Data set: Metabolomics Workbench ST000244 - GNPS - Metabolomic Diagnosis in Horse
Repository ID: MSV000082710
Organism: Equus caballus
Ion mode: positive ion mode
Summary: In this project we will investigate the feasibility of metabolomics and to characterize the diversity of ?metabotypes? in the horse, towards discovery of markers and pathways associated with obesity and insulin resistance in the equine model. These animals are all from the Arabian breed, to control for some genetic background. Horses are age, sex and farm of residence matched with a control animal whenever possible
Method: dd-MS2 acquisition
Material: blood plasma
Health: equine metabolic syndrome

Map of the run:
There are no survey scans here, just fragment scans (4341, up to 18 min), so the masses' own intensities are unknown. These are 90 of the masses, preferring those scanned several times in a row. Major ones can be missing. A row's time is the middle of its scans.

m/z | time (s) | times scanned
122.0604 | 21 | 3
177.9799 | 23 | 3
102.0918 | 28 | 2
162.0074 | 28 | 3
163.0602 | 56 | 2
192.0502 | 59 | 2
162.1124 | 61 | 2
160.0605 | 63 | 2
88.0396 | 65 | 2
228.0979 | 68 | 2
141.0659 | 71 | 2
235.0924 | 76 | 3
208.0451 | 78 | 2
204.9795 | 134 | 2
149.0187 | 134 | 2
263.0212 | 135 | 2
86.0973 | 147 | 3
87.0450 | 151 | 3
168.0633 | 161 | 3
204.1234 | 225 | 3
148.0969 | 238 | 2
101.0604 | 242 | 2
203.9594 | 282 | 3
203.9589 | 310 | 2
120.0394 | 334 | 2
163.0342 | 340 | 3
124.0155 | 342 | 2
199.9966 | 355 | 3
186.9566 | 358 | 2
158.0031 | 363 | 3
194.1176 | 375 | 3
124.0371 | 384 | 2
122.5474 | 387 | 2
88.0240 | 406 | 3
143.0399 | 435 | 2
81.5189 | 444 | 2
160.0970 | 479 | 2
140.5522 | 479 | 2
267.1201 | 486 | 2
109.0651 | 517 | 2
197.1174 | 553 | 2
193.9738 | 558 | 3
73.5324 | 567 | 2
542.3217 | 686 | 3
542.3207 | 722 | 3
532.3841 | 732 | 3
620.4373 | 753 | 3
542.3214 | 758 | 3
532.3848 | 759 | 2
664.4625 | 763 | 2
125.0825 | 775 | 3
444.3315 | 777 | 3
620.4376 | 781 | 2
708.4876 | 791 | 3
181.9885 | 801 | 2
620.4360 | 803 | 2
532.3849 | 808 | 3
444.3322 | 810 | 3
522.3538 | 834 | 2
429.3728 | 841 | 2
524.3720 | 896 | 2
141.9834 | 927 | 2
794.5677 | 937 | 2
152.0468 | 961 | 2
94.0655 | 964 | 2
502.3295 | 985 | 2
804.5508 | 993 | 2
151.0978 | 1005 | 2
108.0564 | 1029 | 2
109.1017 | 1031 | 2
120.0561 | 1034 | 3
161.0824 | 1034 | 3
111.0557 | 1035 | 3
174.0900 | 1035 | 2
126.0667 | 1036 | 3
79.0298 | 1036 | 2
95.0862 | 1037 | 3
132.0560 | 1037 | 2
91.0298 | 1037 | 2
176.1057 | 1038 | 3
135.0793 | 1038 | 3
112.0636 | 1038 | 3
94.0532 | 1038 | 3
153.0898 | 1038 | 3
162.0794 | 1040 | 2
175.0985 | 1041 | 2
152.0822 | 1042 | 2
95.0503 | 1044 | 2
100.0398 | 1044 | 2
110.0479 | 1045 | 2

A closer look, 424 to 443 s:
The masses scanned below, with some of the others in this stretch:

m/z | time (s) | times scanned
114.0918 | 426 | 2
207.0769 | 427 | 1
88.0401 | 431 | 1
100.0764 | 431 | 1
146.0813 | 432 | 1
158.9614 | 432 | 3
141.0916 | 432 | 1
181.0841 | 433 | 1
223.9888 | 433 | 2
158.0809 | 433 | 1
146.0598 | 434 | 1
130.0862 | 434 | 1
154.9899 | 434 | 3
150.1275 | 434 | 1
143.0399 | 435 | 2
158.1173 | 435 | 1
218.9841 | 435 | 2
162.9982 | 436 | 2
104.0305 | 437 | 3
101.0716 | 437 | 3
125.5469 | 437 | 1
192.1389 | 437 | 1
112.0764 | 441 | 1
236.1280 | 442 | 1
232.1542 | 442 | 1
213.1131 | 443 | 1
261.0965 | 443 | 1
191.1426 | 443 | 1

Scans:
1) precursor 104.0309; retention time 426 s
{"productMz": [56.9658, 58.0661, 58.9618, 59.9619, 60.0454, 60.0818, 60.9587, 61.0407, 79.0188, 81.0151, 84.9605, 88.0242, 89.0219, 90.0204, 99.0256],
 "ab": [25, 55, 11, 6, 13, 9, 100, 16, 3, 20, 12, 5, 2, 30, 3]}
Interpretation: No confident formula. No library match.

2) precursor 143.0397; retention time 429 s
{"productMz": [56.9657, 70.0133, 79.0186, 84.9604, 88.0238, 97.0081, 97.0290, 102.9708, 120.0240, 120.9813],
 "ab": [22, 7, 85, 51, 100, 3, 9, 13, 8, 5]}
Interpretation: No confident formula. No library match.

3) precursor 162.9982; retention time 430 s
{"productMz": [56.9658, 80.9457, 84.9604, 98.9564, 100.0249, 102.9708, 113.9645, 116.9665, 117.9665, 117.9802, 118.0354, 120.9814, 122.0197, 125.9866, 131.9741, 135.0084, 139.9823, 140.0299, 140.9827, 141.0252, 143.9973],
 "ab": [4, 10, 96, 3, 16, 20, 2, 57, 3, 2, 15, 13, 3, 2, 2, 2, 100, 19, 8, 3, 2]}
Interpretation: Likely inorganic or metal-containing ion. Estimated probability 0.80.

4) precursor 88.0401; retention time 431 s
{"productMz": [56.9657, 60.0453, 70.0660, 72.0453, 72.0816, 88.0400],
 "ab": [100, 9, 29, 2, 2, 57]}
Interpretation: Small ions: 60.0453 C2H6NO+. No confident formula. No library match.

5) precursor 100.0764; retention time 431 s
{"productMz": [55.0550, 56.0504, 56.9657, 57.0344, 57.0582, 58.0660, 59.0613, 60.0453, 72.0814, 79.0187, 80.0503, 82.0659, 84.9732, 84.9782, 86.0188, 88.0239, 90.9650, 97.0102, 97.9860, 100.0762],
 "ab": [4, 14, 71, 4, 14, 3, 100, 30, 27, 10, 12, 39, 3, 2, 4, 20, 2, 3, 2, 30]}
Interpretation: Composition C5H10NO+; not identified further. Much of the strong signal is not assigned to this ion.

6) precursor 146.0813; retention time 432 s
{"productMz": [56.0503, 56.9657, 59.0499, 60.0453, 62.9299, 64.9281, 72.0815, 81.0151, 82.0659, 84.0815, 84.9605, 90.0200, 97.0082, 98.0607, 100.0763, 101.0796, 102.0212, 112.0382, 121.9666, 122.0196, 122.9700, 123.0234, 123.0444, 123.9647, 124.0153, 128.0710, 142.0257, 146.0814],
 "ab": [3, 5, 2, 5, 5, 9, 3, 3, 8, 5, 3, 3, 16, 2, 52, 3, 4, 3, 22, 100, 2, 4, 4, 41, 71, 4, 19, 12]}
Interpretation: Likely formula C6H11NO3 ([M+H]+, ion C6H12NO3+). Much of the strong signal is not assigned to this ion.

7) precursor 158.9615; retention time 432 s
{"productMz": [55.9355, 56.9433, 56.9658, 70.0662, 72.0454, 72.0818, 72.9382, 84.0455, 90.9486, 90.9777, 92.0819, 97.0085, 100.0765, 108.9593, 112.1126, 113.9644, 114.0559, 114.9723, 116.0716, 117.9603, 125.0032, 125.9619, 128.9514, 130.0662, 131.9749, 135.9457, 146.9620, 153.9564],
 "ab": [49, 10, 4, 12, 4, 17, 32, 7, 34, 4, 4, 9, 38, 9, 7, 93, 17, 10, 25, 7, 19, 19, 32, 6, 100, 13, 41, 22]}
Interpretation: Likely salt cluster ion. Estimated probability 0.80.

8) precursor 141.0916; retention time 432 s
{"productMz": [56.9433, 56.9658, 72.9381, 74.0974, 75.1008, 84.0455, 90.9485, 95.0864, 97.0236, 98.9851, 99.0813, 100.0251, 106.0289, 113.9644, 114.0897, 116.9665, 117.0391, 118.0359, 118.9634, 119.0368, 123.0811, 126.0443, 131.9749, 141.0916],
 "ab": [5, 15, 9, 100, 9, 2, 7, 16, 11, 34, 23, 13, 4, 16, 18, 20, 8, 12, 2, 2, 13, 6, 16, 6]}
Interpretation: Likely formula C8H12O2 ([M+H]+, ion C8H13O2+).

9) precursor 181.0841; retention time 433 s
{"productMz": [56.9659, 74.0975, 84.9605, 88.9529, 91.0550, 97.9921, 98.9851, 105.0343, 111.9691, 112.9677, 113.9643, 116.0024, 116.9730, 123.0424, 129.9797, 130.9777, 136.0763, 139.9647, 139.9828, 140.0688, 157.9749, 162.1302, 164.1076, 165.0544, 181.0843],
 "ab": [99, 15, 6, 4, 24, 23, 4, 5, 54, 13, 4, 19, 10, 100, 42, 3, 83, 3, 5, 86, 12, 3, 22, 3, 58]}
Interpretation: Best ion formula, uncertain: C8H14NaO3+. This spectrum alone may not be enough to confirm it. Much of the strong signal is not assigned to this ion.

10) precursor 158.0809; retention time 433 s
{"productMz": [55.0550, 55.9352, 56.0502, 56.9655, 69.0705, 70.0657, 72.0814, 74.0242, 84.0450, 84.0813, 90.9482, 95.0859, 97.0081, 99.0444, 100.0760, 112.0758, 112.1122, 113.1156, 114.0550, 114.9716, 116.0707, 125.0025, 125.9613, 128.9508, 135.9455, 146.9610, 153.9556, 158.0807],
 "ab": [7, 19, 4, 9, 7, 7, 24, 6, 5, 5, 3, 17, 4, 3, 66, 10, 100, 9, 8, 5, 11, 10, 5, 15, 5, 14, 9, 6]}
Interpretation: Likely formula C7H11NO3 ([M+H]+, ion C7H12NO3+). Much of the strong signal is not assigned to this ion.

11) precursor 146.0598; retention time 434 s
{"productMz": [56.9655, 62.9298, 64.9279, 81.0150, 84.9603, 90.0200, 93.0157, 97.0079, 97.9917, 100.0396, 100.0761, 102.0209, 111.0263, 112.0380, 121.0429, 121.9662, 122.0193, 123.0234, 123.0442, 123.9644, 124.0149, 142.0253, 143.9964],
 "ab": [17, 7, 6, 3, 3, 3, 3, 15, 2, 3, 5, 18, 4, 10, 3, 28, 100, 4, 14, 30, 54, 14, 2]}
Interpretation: Best ion formula, uncertain: C9H8NO+. Much of the strong signal is not assigned to this ion.

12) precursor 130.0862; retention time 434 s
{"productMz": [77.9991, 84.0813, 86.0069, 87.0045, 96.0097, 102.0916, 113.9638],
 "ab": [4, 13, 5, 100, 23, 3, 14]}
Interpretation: Likely formula C6H11NO2 ([M+H]+, ion C6H12NO2+). Much of the strong signal is not assigned to this ion.

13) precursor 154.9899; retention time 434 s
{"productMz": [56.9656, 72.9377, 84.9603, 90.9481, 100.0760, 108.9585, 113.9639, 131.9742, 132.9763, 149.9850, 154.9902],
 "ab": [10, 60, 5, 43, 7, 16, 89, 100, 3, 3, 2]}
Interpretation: Likely inorganic or metal-containing ion. Estimated probability 0.80.

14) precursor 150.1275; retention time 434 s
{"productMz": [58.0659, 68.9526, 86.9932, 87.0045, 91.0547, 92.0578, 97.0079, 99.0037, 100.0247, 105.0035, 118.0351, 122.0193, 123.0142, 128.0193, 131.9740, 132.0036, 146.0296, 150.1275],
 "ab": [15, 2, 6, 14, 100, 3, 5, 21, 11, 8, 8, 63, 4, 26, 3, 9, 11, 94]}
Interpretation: Composition C10H16N+; not identified further.

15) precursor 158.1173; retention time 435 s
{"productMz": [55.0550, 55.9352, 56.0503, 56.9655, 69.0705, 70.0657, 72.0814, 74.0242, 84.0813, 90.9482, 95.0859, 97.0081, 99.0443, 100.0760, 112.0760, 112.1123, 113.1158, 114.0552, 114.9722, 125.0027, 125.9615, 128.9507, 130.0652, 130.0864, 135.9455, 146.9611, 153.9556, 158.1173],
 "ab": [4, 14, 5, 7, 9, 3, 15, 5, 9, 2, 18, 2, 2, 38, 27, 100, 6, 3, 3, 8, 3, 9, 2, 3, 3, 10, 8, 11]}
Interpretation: Likely formula C8H15NO2 ([M+H]+, ion C8H16NO2+). Estimated probability 0.81. Likely class: Carboxylic acids and derivatives.
Ranked candidates for C8H15NO2 [M+H]+:
  1-aminocycloheptanecarboxylic acid, NC1(C(=O)O)CCCCCC1: 0.22
  NC(C(=O)O)C1CCCCC1: 0.03
  none of these: 0.75
Peaks:
  55.0550 = C4H7+
  56.0503 = C3H6N+
  69.0705 = C5H9+
  72.0814 = C4H10N+
  74.0242 = C2H4NO2+
  84.0813 = C5H10N+
  95.0859 = C7H11+
  100.0760 = C5H10NO+
  112.0760 = C6H10NO+
  112.1123 = C7H14N+
  158.1173 = precursor

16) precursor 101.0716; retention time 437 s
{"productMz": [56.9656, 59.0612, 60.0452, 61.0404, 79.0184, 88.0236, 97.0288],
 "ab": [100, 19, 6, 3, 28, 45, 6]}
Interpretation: Best ion formula, uncertain: C4H9N2O+. This spectrum alone may not be enough to confirm it. Much of the strong signal is not assigned to this ion.

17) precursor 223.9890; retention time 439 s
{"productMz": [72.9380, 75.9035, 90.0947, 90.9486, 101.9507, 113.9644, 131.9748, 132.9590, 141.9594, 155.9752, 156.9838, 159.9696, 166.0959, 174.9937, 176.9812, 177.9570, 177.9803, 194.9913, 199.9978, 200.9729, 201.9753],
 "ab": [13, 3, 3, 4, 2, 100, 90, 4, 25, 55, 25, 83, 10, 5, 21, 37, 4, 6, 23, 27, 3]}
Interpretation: Likely inorganic or metal-containing ion. Estimated probability 0.80.

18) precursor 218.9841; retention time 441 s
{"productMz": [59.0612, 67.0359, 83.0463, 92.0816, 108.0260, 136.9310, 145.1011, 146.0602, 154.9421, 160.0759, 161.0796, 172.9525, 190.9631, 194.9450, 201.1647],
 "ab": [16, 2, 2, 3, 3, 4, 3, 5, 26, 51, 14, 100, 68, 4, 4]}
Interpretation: Likely inorganic or metal-containing ion. Estimated probability 0.80.

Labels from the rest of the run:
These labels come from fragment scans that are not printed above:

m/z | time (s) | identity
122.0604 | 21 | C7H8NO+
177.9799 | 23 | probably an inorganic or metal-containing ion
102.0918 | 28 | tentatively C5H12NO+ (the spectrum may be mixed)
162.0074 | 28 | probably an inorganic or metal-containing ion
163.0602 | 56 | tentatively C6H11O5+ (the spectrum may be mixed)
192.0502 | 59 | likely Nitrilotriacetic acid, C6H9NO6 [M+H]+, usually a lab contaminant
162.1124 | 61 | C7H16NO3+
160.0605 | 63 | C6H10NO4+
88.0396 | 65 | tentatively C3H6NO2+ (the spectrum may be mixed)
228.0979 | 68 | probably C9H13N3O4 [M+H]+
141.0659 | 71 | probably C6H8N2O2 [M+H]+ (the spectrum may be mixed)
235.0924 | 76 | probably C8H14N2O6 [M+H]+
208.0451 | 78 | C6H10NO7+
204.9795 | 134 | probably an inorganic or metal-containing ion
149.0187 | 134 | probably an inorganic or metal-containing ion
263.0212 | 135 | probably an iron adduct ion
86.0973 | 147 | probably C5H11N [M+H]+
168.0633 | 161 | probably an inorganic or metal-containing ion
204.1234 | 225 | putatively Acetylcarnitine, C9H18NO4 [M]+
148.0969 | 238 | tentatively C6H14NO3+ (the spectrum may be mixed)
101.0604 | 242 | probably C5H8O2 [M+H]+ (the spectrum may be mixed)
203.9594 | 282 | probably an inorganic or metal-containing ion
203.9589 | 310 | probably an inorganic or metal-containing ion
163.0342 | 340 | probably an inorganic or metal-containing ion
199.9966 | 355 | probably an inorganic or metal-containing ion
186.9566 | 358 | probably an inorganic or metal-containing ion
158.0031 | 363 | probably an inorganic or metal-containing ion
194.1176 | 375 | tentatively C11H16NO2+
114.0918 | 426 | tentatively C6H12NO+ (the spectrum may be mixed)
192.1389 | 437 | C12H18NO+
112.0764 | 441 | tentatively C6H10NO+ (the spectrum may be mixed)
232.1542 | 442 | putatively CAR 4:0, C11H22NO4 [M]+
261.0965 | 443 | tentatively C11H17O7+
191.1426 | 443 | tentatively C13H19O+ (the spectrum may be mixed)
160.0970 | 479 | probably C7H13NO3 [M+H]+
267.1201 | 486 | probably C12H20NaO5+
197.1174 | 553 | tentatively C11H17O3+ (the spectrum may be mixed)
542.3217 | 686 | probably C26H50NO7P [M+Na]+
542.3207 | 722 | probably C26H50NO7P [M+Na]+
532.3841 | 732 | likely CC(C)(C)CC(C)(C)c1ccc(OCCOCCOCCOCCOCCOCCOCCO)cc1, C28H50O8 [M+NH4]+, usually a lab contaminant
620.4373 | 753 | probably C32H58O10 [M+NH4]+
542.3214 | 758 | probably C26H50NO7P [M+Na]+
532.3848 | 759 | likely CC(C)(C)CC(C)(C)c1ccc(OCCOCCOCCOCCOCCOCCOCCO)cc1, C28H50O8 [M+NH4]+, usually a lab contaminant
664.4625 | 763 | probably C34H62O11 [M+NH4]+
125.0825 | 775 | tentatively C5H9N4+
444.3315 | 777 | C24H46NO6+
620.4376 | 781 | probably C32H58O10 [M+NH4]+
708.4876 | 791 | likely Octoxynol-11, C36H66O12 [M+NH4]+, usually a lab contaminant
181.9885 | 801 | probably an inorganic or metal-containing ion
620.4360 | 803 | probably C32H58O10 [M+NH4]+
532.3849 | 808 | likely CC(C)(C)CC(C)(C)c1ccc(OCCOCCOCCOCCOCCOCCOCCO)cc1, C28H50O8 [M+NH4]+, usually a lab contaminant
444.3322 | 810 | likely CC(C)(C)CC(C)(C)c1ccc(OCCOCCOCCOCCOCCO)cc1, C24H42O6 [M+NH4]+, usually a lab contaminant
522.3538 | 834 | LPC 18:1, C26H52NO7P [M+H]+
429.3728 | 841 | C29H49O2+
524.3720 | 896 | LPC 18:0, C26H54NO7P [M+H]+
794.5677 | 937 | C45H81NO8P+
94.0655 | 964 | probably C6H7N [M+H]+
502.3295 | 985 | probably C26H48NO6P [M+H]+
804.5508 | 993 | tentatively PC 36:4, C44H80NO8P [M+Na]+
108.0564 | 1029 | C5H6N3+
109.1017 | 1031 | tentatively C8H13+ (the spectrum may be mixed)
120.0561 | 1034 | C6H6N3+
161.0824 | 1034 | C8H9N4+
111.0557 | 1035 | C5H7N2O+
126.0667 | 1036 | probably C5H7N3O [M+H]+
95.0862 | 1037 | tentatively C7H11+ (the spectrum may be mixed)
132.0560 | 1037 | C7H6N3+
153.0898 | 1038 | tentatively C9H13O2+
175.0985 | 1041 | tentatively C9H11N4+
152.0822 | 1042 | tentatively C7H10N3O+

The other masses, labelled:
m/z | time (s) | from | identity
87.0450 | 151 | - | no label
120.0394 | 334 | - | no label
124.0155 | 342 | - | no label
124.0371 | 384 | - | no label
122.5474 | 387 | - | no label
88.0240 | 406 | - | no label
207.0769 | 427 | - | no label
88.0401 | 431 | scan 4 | no label
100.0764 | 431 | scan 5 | probably C5H10NO+ (the spectrum may be mixed)
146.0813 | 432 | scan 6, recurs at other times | probably C6H11NO3 [M+H]+ (the spectrum may be mixed) (perhaps background, or a peak's tail)
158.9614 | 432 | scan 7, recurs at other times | probably a salt cluster ion (perhaps background, or a peak's tail)
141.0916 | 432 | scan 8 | probably C8H12O2 [M+H]+
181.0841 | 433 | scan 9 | tentatively C8H14NaO3+ (the spectrum may be mixed)
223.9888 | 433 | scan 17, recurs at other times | probably an inorganic or metal-containing ion (perhaps background, or a peak's tail)
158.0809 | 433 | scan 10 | probably C7H11NO3 [M+H]+ (the spectrum may be mixed)
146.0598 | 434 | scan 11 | tentatively C9H8NO+ (the spectrum may be mixed)
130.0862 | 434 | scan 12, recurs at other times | probably C6H11NO2 [M+H]+ (the spectrum may be mixed) (perhaps background, or a peak's tail)
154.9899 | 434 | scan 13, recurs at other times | probably an inorganic or metal-containing ion (perhaps background, or a peak's tail)
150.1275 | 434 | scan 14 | probably C10H16N+
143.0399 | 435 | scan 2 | no label
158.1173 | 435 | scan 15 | probably C8H15NO2 [M+H]+
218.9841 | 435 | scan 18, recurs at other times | probably an inorganic or metal-containing ion (perhaps background, or a peak's tail)
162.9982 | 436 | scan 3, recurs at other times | probably an inorganic or metal-containing ion (perhaps background, or a peak's tail)
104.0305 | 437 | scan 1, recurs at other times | no label (perhaps background, or a peak's tail)
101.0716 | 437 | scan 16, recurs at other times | tentatively C4H9N2O+ (the spectrum may be mixed) (perhaps background, or a peak's tail)
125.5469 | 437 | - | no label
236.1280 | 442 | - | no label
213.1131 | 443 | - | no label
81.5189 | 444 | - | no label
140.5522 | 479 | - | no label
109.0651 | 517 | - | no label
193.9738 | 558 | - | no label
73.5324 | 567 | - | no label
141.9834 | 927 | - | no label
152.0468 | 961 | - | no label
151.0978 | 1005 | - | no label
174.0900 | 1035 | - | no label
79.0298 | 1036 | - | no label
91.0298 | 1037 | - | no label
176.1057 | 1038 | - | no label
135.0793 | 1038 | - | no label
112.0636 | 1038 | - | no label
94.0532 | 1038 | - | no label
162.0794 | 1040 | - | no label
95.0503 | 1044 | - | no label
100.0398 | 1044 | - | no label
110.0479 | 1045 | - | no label